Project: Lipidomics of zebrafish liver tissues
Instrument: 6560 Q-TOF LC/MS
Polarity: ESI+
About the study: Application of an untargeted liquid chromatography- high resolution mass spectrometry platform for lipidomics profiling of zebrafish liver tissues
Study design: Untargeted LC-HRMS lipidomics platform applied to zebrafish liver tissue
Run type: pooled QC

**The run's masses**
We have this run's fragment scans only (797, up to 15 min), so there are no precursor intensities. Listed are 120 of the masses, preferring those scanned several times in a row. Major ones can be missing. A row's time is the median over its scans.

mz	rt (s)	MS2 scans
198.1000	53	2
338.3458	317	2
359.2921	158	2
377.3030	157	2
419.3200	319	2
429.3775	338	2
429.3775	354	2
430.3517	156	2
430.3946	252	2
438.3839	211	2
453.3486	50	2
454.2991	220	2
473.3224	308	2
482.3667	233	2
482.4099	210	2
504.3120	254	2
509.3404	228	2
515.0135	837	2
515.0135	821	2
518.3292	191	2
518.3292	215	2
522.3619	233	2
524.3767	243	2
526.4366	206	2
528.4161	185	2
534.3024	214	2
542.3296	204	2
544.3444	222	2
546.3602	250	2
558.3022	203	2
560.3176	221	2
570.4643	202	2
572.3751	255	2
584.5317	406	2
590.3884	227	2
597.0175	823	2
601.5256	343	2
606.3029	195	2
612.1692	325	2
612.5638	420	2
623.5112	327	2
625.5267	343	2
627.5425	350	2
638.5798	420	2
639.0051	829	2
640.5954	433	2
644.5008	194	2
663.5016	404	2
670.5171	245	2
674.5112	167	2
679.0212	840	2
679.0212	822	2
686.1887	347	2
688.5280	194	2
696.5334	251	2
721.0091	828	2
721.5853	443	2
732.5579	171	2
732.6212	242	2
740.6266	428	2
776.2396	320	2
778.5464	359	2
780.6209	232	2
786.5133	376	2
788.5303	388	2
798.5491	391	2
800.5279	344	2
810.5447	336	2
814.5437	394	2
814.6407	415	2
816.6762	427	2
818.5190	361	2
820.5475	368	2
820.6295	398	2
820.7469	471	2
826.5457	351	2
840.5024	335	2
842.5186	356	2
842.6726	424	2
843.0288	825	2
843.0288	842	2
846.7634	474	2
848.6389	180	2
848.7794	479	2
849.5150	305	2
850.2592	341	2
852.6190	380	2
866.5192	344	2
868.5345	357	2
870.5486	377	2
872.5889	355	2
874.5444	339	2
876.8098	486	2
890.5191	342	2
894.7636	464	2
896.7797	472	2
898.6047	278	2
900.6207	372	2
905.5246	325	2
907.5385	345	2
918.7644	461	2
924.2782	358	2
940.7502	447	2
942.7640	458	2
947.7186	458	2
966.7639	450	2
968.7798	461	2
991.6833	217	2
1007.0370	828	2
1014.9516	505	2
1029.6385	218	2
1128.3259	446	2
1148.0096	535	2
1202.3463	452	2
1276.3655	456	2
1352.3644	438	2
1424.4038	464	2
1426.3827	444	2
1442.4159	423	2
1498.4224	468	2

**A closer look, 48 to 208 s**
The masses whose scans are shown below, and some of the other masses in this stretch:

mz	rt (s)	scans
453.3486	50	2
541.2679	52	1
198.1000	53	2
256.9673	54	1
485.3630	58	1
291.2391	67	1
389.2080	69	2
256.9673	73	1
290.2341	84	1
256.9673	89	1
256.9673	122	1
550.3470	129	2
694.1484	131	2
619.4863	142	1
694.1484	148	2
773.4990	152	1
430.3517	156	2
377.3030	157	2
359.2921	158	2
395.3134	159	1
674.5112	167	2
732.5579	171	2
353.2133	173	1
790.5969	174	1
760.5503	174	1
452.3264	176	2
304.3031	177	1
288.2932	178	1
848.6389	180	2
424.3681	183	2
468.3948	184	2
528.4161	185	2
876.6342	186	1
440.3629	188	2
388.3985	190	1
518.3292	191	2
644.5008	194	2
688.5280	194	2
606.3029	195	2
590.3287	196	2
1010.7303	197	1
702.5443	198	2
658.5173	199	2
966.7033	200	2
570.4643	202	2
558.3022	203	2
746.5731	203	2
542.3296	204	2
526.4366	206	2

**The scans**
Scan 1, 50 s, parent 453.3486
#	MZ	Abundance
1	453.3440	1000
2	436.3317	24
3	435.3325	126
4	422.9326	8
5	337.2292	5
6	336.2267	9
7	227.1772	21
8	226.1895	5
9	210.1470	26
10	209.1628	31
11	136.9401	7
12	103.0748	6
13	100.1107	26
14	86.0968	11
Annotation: [M+H]+ of C24H44N4O4; best candidate, uncertain: O=C1CCCCC(=O)NCCCCCCNC(=O)CCCCC(=O)NCCCCCCN1. Likely class: Lactams. This scan alone may not settle the call.
Peak assignments: 453.3440: precursor | 435.3325: C24H43N4O3+ (loss of H2O) | 336.2267: C18H30N3O3+ | 210.1470: C10H18N4O+• | 103.0748: C5H11O2+ | 86.0968: C5H12N+
Possible structures for C24H44N4O4 [M+H]+ (probability): O=C1CCCCC(=O)NCCCCCCNC(=O)CCCCC(=O)NCCCCCCN1 0.63 | something else 0.37

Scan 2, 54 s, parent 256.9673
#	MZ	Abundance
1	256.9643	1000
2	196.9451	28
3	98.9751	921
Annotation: Reads as inorganic or metal-containing ion. This scan alone may not settle the call.

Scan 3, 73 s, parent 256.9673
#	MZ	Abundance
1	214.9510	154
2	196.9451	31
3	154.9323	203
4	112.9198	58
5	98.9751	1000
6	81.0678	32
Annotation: Reads as inorganic or metal-containing ion.

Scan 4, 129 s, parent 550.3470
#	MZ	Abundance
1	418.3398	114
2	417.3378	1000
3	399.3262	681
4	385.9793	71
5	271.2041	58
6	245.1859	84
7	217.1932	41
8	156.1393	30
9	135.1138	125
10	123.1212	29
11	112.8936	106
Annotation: Likely 5b-Cyprinol sulfate, CC(CCCC(CO)COS(=O)(=O)O)C1CCC2C3C(O)CC4CC(O)CCC4(C)C3CC(O)C12C or a close isomer (C27H48O8S, [M+NH4]+). Likely class: Steroids and steroid derivatives.
Peak assignments: 417.3378: C24H49O3S+ | 399.3262: C24H47O2S+ | 271.2041: C19H27O+
Possible structures for C27H48O8S [M+NH4]+ (probability): 5b-Cyprinol sulfate, CC(CCCC(CO)COS(=O)(=O)O)C1CCC2C3C(O)CC4CC(O)CCC4(C)C3CC(O)C12C 0.37 | CC(C)C(O)CCC(C)C1CC(OS(=O)(=O)O)C2C3CC(O)C4(O)CC(O)CCC4(C)C3CCC12C 0.05 | something else 0.58

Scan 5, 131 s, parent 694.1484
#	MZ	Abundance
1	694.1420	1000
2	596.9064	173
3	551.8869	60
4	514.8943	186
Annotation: Tentative composition C36H31N3O6P3+. This scan alone may not settle the call.

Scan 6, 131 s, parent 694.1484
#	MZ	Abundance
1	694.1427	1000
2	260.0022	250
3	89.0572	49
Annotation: Tentative composition C36H31N3O6P3+. This scan alone may not settle the call.

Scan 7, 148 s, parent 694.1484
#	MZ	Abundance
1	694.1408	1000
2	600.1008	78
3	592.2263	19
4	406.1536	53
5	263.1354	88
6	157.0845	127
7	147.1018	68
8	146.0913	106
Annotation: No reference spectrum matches. No formula scored well. Small ions: 147.1018 C7H15O3+, 146.0913 C5H12N3O2+.

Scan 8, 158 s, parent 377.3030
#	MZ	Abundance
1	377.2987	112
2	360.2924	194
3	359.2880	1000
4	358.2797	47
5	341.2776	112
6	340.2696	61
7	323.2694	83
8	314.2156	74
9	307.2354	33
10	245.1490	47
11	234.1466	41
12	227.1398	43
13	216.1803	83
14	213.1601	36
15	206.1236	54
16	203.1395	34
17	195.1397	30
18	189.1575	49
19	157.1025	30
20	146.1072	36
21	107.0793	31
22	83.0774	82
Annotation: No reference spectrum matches. No formula scored well. Losses from the precursor: H2O to 359.2880, 2 H2O to 341.2776.

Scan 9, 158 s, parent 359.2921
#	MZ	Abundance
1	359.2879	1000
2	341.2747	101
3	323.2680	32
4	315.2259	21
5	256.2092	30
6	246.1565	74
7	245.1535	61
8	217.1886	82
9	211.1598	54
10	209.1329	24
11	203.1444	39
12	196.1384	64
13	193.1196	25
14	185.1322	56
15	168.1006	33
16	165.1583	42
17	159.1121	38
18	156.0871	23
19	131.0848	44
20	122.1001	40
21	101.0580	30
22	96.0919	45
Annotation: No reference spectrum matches. No formula scored well. Losses from the precursor: 2 H2O to 323.2680. Small ions: 131.0848 C10H11+.

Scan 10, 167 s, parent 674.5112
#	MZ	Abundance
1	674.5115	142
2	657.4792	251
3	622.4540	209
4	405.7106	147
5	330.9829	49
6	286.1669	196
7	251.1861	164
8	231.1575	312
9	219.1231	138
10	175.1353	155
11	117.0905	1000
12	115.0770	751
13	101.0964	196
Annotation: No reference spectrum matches. No formula scored well. Losses from the precursor: NH3 to 657.4792. Small ions: 101.0964 C6H13O+.

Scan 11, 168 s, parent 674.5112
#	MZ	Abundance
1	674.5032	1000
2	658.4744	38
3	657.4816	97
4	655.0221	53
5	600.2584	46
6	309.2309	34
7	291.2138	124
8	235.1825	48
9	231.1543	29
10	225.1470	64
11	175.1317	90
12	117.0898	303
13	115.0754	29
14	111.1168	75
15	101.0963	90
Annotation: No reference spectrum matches. No formula scored well. Losses from the precursor: NH3 to 657.4816. Small ions: 111.1168 C8H15+, 101.0963 C6H13O+.

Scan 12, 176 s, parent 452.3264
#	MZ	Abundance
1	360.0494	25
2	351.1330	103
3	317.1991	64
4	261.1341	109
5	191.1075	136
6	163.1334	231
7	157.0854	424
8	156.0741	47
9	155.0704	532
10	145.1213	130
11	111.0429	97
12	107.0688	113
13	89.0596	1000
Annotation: [M+NH4]+ of C22H42O8; best candidate, uncertain: Bis[2-(2-butoxyethoxy)ethyl] hexandioate, CCCCOCCOCCOC(=O)CCCCC(=O)OCCOCCOCCCC.
Peak assignments: 191.1075: C12H15O2+ | 163.1334: C8H19O3+ | 157.0854: C8H13O3+ | 155.0704: C8H11O3+ | 145.1213: C8H17O2+ | 111.0429: C6H7O2+ | 89.0596: C4H9O2+
Possible structures for C22H42O8 [M+NH4]+ (probability): Bis[2-(2-butoxyethoxy)ethyl] hexandioate, CCCCOCCOCCOC(=O)CCCCC(=O)OCCOCCOCCCC 0.64 | bis[2-[2-(2-methylpropoxy)ethoxy]ethyl] hexanedioate, CC(C)COCCOCCOC(=O)CCCCC(=O)OCCOCCOCC(C)C 0.07 | bis[2-(2-butoxyethoxy)ethyl] 2-propylpropanedioate, CCCCOCCOCCOC(=O)C(CCC)C(=O)OCCOCCOCCCC 0.04 | something else 0.25

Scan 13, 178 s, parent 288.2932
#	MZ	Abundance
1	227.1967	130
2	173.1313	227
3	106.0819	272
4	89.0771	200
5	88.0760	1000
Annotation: The ion is C17H38NO2+.
Peak assignments: 88.0760: C4H10NO+

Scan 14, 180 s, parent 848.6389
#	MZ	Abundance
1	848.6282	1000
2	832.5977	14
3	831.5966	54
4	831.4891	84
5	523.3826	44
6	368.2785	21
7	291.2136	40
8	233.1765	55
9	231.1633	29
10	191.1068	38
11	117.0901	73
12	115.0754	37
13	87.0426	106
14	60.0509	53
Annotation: Tentative composition C42H90NO15+. This scan alone may not settle the call.

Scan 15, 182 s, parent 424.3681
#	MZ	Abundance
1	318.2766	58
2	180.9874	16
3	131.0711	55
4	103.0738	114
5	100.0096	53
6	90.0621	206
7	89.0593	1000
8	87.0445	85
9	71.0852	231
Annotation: Tentatively Laureth-5, CCCCCCCCCCCCOCCOCCOCCOCCOCCO or a related isomer (C22H46O6, [M+NH4]+). Likely class: Organooxygen compounds. This scan alone may not settle the call.
Peak assignments: 131.0711: C6H11O3+ | 87.0445: C4H7O2+ | 71.0852: C5H11+

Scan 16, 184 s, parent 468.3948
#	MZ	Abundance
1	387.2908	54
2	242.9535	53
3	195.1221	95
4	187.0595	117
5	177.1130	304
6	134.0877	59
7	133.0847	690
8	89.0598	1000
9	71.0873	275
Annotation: Tentatively Hexaethylene glycol monododecyl ether, CCCCCCCCCCCCOCCOCCOCCOCCOCCOCCO or a related isomer (C24H50O7, [M+NH4]+). Likely class: Organooxygen compounds.
Peak assignments: 195.1221: C8H19O5+

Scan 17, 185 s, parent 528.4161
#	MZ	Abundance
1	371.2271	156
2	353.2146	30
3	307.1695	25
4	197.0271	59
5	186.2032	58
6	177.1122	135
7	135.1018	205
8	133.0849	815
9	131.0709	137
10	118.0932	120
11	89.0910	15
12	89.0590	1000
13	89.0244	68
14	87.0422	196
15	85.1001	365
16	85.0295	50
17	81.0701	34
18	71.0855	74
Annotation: Tentatively CCCCCCCCCCOCCOCCOCCOCCOCCOCCOCCOCCO or a related isomer (C26H54O9, [M+NH4]+). Likely class: Organooxygen compounds.
Peak assignments: 371.2271: C16H35O9+ | 177.1122: C8H17O4+ | 135.1018: C6H15O3+ | 133.0849: C6H13O3+ | 131.0709: C6H11O3+ | 89.0590: C4H9O2+ | 85.1001: C6H13+ | 71.0855: C5H11+

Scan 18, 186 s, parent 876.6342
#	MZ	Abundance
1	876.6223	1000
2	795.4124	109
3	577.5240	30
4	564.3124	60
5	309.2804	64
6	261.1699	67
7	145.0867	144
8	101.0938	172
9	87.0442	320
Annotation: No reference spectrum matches. No formula scored well. Small ions: 145.0867 C7H13O3+, 87.0442 C4H7O2+.

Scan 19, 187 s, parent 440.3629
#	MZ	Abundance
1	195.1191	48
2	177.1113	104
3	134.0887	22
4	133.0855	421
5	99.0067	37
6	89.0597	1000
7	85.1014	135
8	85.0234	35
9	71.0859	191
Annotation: Tentatively CCCCCCCCCCOCCOCCOCCOCCOCCOCCO or a related isomer (C22H46O7, [M+NH4]+). Likely class: Organooxygen compounds.
Peak assignments: 177.1113: C8H17O4+ | 133.0855: C6H13O3+ | 89.0597: C4H9O2+ | 85.1014: C6H13+ | 71.0859: C5H11+

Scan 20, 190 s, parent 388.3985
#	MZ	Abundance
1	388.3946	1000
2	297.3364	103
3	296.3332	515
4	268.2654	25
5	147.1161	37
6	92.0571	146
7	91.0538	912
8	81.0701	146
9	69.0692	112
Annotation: N-Benzyldimethylstearyl ammonium, CCCCCCCCCCCCCCCCCC[N+](C)(C)Cc1ccccc1 or a close isomer (C27H50N, [M]+). Likely class: Benzene and substituted derivatives.
Peak assignments: 388.3946: precursor | 147.1161: C11H15+ | 91.0538: C7H7+ | 81.0701: C6H9+ | 69.0692: C5H9+

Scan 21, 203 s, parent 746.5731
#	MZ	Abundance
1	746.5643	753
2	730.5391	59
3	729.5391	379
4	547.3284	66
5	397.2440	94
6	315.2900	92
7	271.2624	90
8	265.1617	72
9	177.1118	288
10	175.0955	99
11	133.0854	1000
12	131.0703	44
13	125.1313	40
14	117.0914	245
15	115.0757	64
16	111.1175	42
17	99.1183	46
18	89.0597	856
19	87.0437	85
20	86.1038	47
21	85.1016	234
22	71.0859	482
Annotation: Tentatively CCCCCCCCCCCCCOCCOCCOCCOCCOCCOCCOCCOCCOCCOCCOCCOCCO or a related isomer (C37H76O13, [M+NH4]+). Likely class: Organooxygen compounds.
Peak assignments: 746.5643: precursor | 729.5391: C37H77O13+ (loss of NH3) | 547.3284: C24H51O13+ | 397.2440: C18H37O9+ | 315.2900: C19H39O3+ | 271.2624: C17H35O2+ | 177.1118: C8H17O4+ | 175.0955: C8H15O4+ | 133.0854: C6H13O3+ | 131.0703: C6H11O3+ | 125.1313: C9H17+ | 117.0914: C6H13O2+ | 115.0757: C6H11O2+ | 111.1175: C8H15+ | 89.0597: C4H9O2+ | 87.0437: C4H7O2+ | 85.1016: C6H13+ | 71.0859: C5H11+
Possible structures for C37H76O13 [M+NH4]+ (probability): CCCCCCCCCCCCCOCCOCCOCCOCCOCCOCCOCCOCCOCCOCCOCCOCCO 0.29 | something else 0.71

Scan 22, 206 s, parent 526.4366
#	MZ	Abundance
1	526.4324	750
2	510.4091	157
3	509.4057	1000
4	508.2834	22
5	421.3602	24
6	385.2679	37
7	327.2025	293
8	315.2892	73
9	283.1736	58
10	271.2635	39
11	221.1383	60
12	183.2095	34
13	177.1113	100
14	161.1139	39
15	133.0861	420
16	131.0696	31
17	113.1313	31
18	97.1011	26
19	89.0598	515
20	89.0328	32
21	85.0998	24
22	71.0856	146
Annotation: Ion C27H60NO8+, likely [M+NH4]+ of C27H56O8; structure open. Likely class: Organooxygen compounds.
Peak assignments: 526.4324: precursor | 509.4057: C27H57O8+ (loss of NH3) | 327.2025: C14H31O8+ | 283.1736: C12H27O7+ | 71.0856: C5H11+
Possible structures for C27H56O8 [M+NH4]+ (probability): CCCCCCCCCCCCCOCCOCCOCCOCCOCCOCCOCCO 0.23 | CC(C)CCCCCCCCCCOCCOCCOCCOCCOCCOCCOCCO 0.16 | something else 0.61

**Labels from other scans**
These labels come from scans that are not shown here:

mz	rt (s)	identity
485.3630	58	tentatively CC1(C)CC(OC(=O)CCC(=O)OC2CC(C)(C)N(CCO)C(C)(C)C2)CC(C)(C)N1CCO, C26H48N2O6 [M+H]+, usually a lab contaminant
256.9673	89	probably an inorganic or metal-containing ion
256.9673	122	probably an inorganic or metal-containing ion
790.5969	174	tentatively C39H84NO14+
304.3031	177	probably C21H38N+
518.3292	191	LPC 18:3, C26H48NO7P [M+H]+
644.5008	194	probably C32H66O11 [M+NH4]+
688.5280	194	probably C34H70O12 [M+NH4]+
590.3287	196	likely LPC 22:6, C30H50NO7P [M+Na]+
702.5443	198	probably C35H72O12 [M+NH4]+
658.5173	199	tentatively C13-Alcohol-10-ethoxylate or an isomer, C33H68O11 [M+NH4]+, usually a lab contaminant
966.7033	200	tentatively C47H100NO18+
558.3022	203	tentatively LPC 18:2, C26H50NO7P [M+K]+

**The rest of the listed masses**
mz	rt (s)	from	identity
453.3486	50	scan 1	tentatively O=C1CCCCC(=O)NCCCCCCNC(=O)CCCCC(=O)NCCCCCCN1, C24H44N4O4 [M+H]+, usually a lab contaminant
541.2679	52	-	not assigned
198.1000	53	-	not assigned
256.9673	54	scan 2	probably an inorganic or metal-containing ion
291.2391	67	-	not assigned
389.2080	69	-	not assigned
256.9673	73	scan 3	probably an inorganic or metal-containing ion
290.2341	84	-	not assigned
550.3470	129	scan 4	likely 5b-Cyprinol sulfate or an isomer, C27H48O8S [M+NH4]+
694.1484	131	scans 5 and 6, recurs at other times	tentatively C36H31N3O6P3+ (perhaps background, or a peak's tail)
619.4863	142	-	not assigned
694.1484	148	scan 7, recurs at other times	not assigned (perhaps background, or a peak's tail)
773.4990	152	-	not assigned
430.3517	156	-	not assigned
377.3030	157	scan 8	not assigned
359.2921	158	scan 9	not assigned
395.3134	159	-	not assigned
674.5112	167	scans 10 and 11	not assigned
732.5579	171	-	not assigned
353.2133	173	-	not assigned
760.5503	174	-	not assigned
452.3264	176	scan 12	tentatively Bis[2-(2-butoxyethoxy)ethyl] hexandioate, C22H42O8 [M+NH4]+, usually a lab contaminant
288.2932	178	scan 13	C17H38NO2+
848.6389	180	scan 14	tentatively C42H90NO15+
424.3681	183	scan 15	tentatively Laureth-5 or an isomer, C22H46O6 [M+NH4]+, usually a lab contaminant
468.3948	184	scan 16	tentatively Hexaethylene glycol monododecyl ether or an isomer, C24H50O7 [M+NH4]+, usually a lab contaminant
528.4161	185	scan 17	tentatively CCCCCCCCCCOCCOCCOCCOCCOCCOCCOCCOCCO or an isomer, C26H54O9 [M+NH4]+, usually a lab contaminant
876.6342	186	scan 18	not assigned
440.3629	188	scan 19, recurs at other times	tentatively CCCCCCCCCCOCCOCCOCCOCCOCCOCCO or an isomer, C22H46O7 [M+NH4]+, usually a lab contaminant (perhaps background, or a peak's tail)
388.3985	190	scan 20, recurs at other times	N-Benzyldimethylstearyl ammonium or an isomer, C27H50N [M]+, usually a lab contaminant (perhaps background, or a peak's tail)
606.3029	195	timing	probably [M+K]+ of the molecule that gives 590.3287 (likely LPC 22:6)
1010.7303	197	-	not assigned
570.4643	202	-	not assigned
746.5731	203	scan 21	tentatively CCCCCCCCCCCCCOCCOCCOCCOCCOCCOCCOCCOCCOCCOCCOCCOCCO or an isomer, C37H76O13 [M+NH4]+, usually a lab contaminant
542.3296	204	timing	probably [M+Na]+ of the molecule that gives 558.3022 (tentatively LPC 18:2)
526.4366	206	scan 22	probably C27H56O8 [M+NH4]+

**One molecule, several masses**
- At 196 s, 2 masses probably come from one molecule, likely LPC 22:6 (C30H50NO7P): 590.3287 [M+Na]+ and 606.3029 [M+K]+.
- At 203 s, 2 masses probably come from one molecule, tentatively LPC 18:2 (C26H50NO7P): 558.3022 [M+K]+ and 542.3296 [M+Na]+.